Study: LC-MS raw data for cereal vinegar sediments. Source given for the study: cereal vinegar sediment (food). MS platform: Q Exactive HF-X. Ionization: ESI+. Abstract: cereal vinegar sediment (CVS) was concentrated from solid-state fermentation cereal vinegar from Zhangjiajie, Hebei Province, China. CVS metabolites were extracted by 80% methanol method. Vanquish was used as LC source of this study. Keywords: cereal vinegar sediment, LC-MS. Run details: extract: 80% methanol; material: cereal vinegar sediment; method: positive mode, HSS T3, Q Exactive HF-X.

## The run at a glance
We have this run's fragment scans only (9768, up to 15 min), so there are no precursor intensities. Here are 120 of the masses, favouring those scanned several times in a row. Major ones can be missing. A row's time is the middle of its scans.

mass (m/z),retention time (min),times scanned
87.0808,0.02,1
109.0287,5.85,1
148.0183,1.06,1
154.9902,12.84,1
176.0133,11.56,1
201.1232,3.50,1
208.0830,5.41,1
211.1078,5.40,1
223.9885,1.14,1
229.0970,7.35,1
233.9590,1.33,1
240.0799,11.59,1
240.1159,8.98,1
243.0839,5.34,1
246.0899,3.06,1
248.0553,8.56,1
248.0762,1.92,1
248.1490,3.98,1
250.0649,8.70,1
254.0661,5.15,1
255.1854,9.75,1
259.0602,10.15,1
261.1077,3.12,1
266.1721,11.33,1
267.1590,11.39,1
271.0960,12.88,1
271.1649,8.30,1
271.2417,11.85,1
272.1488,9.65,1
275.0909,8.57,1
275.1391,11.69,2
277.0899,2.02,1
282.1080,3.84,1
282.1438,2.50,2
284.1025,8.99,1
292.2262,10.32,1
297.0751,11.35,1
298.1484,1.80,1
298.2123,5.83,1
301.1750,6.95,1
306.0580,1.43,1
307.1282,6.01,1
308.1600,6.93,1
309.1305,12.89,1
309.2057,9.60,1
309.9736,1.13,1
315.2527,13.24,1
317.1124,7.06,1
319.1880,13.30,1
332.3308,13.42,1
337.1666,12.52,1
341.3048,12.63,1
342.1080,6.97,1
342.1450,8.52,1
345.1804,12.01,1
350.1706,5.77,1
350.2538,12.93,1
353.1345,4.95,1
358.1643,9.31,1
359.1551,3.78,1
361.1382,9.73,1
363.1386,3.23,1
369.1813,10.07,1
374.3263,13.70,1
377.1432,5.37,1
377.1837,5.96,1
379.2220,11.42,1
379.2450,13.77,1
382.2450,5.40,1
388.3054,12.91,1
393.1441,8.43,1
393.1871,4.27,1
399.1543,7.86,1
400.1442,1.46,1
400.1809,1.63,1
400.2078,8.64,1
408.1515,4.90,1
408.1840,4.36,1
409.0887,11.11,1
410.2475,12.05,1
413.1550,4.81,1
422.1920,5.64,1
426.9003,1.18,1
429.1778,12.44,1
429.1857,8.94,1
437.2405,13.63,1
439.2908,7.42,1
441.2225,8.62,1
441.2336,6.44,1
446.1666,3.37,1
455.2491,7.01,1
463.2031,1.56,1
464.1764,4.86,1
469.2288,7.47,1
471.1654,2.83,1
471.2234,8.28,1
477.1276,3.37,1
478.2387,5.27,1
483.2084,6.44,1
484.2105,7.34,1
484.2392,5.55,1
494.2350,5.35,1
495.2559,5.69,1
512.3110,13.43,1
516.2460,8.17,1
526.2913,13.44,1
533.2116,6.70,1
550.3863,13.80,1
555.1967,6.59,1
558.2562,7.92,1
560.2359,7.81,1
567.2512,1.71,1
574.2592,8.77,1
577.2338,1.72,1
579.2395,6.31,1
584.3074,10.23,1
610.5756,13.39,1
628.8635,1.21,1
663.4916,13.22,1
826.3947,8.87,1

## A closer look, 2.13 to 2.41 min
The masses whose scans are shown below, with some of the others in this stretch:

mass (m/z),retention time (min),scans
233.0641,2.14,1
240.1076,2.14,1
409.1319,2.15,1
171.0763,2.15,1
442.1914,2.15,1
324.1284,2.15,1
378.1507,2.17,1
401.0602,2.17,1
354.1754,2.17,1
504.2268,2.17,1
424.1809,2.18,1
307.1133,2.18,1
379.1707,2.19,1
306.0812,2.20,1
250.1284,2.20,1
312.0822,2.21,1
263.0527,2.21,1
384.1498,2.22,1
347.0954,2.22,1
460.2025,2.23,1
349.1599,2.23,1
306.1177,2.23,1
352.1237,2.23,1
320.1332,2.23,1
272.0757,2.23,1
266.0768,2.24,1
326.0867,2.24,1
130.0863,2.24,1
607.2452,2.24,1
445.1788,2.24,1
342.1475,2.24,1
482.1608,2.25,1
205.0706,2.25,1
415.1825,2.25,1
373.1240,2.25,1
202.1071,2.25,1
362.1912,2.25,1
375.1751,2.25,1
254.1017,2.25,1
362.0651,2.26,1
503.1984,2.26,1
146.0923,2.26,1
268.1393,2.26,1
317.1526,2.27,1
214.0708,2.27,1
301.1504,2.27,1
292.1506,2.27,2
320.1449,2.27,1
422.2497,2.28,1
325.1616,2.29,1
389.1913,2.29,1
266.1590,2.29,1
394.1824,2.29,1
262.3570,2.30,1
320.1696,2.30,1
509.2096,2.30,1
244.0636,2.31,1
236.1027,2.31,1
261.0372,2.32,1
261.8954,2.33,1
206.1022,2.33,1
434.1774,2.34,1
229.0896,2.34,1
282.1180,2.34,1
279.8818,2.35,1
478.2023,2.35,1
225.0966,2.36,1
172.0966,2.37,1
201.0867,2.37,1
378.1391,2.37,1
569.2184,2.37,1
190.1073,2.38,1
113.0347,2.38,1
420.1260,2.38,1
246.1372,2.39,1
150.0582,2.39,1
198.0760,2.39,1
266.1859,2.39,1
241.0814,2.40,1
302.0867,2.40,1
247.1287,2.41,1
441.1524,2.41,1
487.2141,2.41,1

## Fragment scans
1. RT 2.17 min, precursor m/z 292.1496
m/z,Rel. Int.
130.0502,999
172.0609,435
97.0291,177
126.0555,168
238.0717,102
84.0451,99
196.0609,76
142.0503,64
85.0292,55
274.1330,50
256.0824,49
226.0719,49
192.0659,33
Low-mass fragments fit 142.0503 C6H8NO3+, 130.0502 C5H8NO3+, 126.0555 C6H8NO2+, 97.0291 C5H5O2+, 84.0451 C4H6NO+. Formula: undetermined. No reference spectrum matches.

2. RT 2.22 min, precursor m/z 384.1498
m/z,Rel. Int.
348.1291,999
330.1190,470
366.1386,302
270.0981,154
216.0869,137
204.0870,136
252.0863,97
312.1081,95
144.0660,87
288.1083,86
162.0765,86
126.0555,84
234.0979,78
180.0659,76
Precursor loses 3 H2O to 330.1190, C6H12O6 to 204.0870. Fragment formulas: 330.1190 C14H20NO8+, 270.0981 C12H16NO6+, 216.0869 C9H14NO5+, 204.0870 C8H14NO5+. Ion C14H26NO11+, likely [M+H]+ of C14H25NO11; structure open.

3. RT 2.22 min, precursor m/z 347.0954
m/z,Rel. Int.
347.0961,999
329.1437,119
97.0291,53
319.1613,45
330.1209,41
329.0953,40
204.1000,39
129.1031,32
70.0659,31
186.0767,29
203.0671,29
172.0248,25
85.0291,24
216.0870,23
Low-mass fragments fit 172.0248 C6H6NO5+, 129.1031 C6H13N2O+, 97.0291 C5H5O2+, 85.0291 C4H5O2+, 70.0659 C4H8N+. Often a marker: 70.0659 (proline immonium); isomers are possible. Formula: undetermined. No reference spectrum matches.

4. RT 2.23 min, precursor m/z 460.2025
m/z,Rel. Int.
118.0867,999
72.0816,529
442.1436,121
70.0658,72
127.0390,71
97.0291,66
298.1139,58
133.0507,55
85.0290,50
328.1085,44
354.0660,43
Tentative composition C17H34NO13+. Another ion of the same compound would help confirm this.

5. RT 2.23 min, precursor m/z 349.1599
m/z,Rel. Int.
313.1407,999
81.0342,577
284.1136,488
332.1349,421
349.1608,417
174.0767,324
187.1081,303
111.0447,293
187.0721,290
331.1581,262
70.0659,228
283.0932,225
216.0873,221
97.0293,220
Precursor loses NH3 to 332.1349, 2 H2O to 313.1407, C6H10O5 to 187.1081. Fragment formulas: 332.1349 C14H22NO8+, 313.1407 C14H21N2O6+, 284.1136 C13H18NO6+, 187.1081 C8H15N2O3+, 174.0767 C7H12NO4+, 81.0342 C5H5O+. Ion C14H25N2O8+, likely [M+H]+ of C14H24N2O8; structure open.

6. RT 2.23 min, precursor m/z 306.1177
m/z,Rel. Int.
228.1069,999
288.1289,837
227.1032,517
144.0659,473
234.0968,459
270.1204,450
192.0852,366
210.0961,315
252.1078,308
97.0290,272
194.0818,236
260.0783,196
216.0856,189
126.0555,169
Precursor loses C2H6O to 260.0783, C6H10O5 to 144.0659, C6H12O6 to 126.0555. Ion formula C12H20NO8+; adduct and structure open. This scan alone may not settle the call.

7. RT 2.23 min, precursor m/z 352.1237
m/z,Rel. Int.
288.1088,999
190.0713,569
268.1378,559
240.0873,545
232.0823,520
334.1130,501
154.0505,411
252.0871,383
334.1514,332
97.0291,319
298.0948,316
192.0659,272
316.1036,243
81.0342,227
Precursor loses 2 H2O to 316.1036, CH2O2 + H2O to 288.1088, C6H10O5 to 190.0713. Low-mass fragments fit 154.0505 C7H8NO3+, 97.0291 C5H5O2+, 81.0342 C5H5O+. Formula: undetermined. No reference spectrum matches.

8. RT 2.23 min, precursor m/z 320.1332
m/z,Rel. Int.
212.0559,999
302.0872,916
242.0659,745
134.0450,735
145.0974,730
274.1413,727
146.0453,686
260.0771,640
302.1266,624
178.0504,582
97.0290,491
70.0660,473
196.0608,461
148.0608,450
Low-mass fragments fit 146.0453 C5H8NO4+, 145.0974 C6H13N2O2+, 97.0290 C5H5O2+. Formula: undetermined. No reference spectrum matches.

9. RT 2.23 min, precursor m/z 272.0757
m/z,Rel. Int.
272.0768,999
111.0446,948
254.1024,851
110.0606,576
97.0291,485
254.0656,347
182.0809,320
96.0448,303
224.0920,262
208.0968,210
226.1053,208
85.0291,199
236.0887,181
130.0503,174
Precursor loses H2O to 254.0656, C6H8O6 to 96.0448. Peaks explained: 111.0446 C6H7O2+, 110.0606 C6H8NO+, 97.0291 C5H5O2+. Tentative composition C11H14NO7+.

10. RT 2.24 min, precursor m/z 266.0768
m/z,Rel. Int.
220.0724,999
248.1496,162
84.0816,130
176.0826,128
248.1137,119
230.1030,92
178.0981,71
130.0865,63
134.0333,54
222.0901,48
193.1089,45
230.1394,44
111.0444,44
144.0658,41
Precursor loses CH2O2 to 220.0724. Candidate ion formulas, none certain: C11H12N3O5+ 0.90. Top candidate: [M+H]+ of C11H11N3O5. If C11H12N3O5+: peaks explained: 220.0724 C10H10N3O3+, 178.0981 C9H12N3O+, 176.0826 C9H10N3O+, 111.0444 C6H7O2+. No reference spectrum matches.

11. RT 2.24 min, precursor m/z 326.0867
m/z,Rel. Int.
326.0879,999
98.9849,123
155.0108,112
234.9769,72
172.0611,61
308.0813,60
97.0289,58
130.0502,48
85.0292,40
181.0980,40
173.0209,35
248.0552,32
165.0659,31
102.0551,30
Low-mass fragments fit 172.0611 C7H10NO4+, 130.0502 C5H8NO3+, 102.0551 C4H8NO2+, 97.0289 C5H5O2+, 85.0292 C4H5O2+. Formula: undetermined. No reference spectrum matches.

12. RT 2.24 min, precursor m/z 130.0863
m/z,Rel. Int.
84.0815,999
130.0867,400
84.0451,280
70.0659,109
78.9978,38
Ion formula C6H12NO2+; adduct and structure open.

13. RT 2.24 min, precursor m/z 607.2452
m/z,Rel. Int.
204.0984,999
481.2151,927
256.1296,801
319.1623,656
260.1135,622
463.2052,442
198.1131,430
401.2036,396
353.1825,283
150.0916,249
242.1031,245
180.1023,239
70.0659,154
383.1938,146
Low-mass fragments fit 150.0916 C9H12NO+, 70.0659 C4H8N+. Often a marker: 70.0659 (proline immonium); isomers are possible. Candidate ion formulas, none certain: C24H39N4O14+ 0.49. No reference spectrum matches.

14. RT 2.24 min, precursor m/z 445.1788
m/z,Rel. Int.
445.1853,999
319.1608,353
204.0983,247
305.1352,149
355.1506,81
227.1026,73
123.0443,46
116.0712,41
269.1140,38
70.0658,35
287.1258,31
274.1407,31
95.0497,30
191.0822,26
Low-mass fragments fit 123.0443 C7H7O2+, 116.0712 C5H10NO2+, 95.0497 C6H7O+, 70.0658 C4H8N+. Formula: undetermined. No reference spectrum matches.

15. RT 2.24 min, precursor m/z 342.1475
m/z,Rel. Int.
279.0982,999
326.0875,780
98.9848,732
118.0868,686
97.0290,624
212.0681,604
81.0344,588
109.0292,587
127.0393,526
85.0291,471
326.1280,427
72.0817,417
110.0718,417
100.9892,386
Low-mass fragments fit 127.0393 C6H7O3+, 118.0868 C5H12NO2+, 109.0292 C6H5O2+, 97.0290 C5H5O2+, 85.0291 C4H5O2+. Formula: undetermined. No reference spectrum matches.

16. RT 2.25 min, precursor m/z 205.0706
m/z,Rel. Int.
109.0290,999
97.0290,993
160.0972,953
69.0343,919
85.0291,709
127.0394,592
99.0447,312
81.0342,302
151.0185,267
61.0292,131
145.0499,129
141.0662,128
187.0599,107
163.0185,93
Fragment formulas: 127.0394 C6H7O3+, 109.0290 C6H5O2+, 99.0447 C5H7O2+, 97.0290 C5H5O2+, 85.0291 C4H5O2+, 69.0343 C4H5O+. Ion formula C8H13O6+; adduct and structure open.

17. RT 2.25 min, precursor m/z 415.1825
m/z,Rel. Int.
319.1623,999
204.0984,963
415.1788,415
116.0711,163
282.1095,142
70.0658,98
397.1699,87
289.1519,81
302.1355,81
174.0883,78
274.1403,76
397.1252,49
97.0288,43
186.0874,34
Low-mass fragments fit 174.0883 C6H12N3O3+, 116.0711 C5H10NO2+, 70.0658 C4H8N+. Candidate ion formulas, none certain: C17H27N4O8+ 0.37. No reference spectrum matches.

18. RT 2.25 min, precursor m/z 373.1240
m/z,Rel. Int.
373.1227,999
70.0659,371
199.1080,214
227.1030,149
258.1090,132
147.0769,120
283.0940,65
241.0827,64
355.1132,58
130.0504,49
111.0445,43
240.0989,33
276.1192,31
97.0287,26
Precursor loses C5H8O4 to 241.0827. Low-mass fragments fit 147.0769 C5H11N2O3+, 130.0504 C5H8NO3+, 111.0445 C6H7O2+, 97.0287 C5H5O2+, 70.0659 C4H8N+. Often a marker: 70.0659 (proline immonium); isomers are possible. Formula: undetermined. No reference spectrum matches.

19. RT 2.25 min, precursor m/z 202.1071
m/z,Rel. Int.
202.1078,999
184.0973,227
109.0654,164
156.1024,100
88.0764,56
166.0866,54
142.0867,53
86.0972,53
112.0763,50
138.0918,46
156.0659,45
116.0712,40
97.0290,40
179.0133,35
Peaks explained: 184.0973 C9H14NO3+, 156.1024 C8H14NO2+, 109.0654 C7H9O+, 88.0764 C4H10NO+. Ion formula C9H16NO4+; adduct and structure open.

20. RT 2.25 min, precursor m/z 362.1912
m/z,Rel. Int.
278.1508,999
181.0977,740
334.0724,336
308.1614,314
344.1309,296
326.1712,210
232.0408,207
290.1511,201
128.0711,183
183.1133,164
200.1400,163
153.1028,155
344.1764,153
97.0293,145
Precursor loses 2 H2O to 326.1712, 3 H2O to 308.1614, C6H10O5 to 200.1400. Low-mass fragments fit 153.1028 C8H13N2O+, 128.0711 C6H10NO2+, 97.0293 C5H5O2+. Formula: undetermined. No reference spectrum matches.

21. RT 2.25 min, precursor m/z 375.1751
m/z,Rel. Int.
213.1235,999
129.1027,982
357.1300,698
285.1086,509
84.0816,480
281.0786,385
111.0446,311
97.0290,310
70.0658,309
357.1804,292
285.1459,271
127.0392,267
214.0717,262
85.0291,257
Precursor loses C6H10O5 to 213.1235. Low-mass fragments fit 129.1027 C6H13N2O+, 111.0446 C6H7O2+, 97.0290 C5H5O2+, 84.0816 C5H10N+, 70.0658 C4H8N+. Often a marker: 84.0816 (lysine or pipecolate immonium), 70.0658 (proline immonium); isomers are possible. Formula: undetermined. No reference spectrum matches.

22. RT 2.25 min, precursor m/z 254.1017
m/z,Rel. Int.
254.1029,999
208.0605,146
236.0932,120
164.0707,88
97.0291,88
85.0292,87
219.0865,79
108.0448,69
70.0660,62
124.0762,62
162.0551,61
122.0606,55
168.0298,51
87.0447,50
Precursor loses H2O to 236.0932, C2H6O to 208.0605, C5H8O4 to 122.0606, C6H10O4 to 108.0448. Fragment formulas: 236.0932 C12H14NO4+, 208.0605 C10H10NO4+, 164.0707 C9H10NO2+. Tentative composition C12H16NO5+.

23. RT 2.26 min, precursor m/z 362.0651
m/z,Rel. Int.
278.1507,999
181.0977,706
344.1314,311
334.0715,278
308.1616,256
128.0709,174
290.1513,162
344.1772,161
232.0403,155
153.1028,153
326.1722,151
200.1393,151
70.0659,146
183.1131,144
Precursor loses CO to 334.0715. Low-mass fragments fit 153.1028 C8H13N2O+, 128.0709 C6H10NO2+, 70.0659 C4H8N+. Formula: undetermined. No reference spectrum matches.

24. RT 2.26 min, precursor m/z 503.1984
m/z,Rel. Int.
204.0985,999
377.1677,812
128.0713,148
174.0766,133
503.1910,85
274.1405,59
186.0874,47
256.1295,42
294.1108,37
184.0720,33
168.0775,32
Low-mass fragments fit 174.0766 C7H12NO4+, 128.0713 C6H10NO2+. Candidate ion formulas, none certain: C20H31N4O11+ 0.23. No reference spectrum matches.

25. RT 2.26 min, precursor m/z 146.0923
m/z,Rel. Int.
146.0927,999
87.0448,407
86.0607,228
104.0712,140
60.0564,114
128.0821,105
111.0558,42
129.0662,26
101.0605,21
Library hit: 4-guanidinobutanoic acid; C5H11N3O2; [M+H]+; N=C(N)NCCCC(=O)O. No standard was run, so an isomer is possible.

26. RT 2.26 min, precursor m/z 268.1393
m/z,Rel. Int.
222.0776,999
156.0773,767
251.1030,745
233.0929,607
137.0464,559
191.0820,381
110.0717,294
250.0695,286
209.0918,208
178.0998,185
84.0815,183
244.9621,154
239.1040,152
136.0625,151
Low-mass fragments fit 156.0773 C6H10N3O2+, 137.0464 C5H5N4O+, 136.0625 C5H6N5+, 110.0717 C5H8N3+, 84.0815 C5H10N+. Often a marker: 136.0625 (protonated adenine), 110.0717 (histidine immonium), 84.0815 (lysine or pipecolate immonium); isomers are possible. Formula: undetermined. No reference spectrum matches.

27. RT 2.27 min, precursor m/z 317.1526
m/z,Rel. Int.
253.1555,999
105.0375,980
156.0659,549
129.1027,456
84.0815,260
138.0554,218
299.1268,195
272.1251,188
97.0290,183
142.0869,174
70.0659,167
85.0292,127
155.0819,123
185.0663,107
Low-mass fragments fit 156.0659 C7H10NO3+, 138.0554 C7H8NO2+, 129.1027 C6H13N2O+, 97.0290 C5H5O2+, 84.0815 C5H10N+. Often a marker: 84.0815 (lysine or pipecolate immonium); isomers are possible. Candidate ion formulas, none certain: C14H25N2O4S+ 0.48. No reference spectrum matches.

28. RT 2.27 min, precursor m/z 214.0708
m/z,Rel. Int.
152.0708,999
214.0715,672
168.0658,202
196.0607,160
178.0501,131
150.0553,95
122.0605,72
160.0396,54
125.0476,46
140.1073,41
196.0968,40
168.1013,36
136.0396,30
Assigned product ions: 196.0607 C9H10NO4+, 178.0501 C9H8NO3+, 168.0658 C8H10NO3+, 152.0708 C8H10NO2+. Ion formula C9H12NO5+; adduct and structure open.

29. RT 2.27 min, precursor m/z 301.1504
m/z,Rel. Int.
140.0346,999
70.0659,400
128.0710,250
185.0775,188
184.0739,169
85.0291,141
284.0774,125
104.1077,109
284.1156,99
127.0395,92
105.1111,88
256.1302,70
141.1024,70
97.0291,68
Tentative composition C12H21N4O5+. This spectrum alone may not be enough to confirm it.

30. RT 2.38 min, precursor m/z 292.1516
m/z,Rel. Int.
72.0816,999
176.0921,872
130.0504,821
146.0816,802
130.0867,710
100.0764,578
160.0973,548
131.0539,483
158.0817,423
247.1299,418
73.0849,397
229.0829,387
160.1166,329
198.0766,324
Low-mass fragments fit 146.0816 C6H12NO3+, 130.0867 C6H12NO2+, 130.0504 C5H8NO3+, 100.0764 C5H10NO+, 72.0816 C4H10N+. Candidate ion formulas, none certain: C14H23NNaO4+ 0.09. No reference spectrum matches.

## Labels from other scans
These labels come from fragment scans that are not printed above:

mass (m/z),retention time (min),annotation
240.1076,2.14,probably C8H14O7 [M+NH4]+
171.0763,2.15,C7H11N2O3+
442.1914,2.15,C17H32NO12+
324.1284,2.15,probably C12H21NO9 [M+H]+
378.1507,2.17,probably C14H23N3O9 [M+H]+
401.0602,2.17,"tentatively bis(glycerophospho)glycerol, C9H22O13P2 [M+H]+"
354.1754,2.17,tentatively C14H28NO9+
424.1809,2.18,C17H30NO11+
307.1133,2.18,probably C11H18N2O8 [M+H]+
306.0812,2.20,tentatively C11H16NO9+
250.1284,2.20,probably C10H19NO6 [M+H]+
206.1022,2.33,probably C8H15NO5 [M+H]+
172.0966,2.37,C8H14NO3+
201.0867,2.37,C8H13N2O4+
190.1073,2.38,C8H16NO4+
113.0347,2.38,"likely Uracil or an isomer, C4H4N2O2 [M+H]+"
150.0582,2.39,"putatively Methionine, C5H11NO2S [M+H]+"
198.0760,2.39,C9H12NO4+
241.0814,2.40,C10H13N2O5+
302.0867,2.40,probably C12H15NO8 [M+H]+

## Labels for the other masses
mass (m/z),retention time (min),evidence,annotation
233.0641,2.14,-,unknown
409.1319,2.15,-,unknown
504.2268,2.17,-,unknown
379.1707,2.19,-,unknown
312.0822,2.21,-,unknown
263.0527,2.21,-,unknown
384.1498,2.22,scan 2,probably C14H25NO11 [M+H]+
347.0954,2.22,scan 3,unknown
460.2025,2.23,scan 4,tentatively C17H34NO13+
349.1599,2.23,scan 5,probably C14H24N2O8 [M+H]+
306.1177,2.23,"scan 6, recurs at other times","probably C12H20NO8+ (perhaps background, or a peak's tail)"
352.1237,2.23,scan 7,unknown
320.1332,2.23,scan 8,unknown
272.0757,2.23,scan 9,tentatively C11H14NO7+
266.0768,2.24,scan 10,unknown
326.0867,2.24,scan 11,unknown
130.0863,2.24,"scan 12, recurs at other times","C6H12NO2+ (perhaps background, or a peak's tail)"
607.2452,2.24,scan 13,unknown
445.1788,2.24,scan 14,unknown
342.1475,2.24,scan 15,unknown
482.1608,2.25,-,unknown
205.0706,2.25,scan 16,C8H13O6+
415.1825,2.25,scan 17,unknown
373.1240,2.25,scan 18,unknown
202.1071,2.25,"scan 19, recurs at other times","C9H16NO4+ (perhaps background, or a peak's tail)"
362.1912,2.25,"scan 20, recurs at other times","unknown (perhaps background, or a peak's tail)"
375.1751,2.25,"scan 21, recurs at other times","unknown (perhaps background, or a peak's tail)"
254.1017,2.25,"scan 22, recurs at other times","tentatively C12H16NO5+ (perhaps background, or a peak's tail)"
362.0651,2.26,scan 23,unknown
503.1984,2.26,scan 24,unknown
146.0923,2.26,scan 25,"putatively 4-guanidinobutanoic acid, C5H11N3O2 [M+H]+"
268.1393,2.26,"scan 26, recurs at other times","unknown (perhaps background, or a peak's tail)"
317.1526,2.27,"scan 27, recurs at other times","unknown (perhaps background, or a peak's tail)"
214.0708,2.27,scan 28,C9H12NO5+
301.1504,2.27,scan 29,tentatively C12H21N4O5+
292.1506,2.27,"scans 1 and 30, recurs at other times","unknown (perhaps background, or a peak's tail)"
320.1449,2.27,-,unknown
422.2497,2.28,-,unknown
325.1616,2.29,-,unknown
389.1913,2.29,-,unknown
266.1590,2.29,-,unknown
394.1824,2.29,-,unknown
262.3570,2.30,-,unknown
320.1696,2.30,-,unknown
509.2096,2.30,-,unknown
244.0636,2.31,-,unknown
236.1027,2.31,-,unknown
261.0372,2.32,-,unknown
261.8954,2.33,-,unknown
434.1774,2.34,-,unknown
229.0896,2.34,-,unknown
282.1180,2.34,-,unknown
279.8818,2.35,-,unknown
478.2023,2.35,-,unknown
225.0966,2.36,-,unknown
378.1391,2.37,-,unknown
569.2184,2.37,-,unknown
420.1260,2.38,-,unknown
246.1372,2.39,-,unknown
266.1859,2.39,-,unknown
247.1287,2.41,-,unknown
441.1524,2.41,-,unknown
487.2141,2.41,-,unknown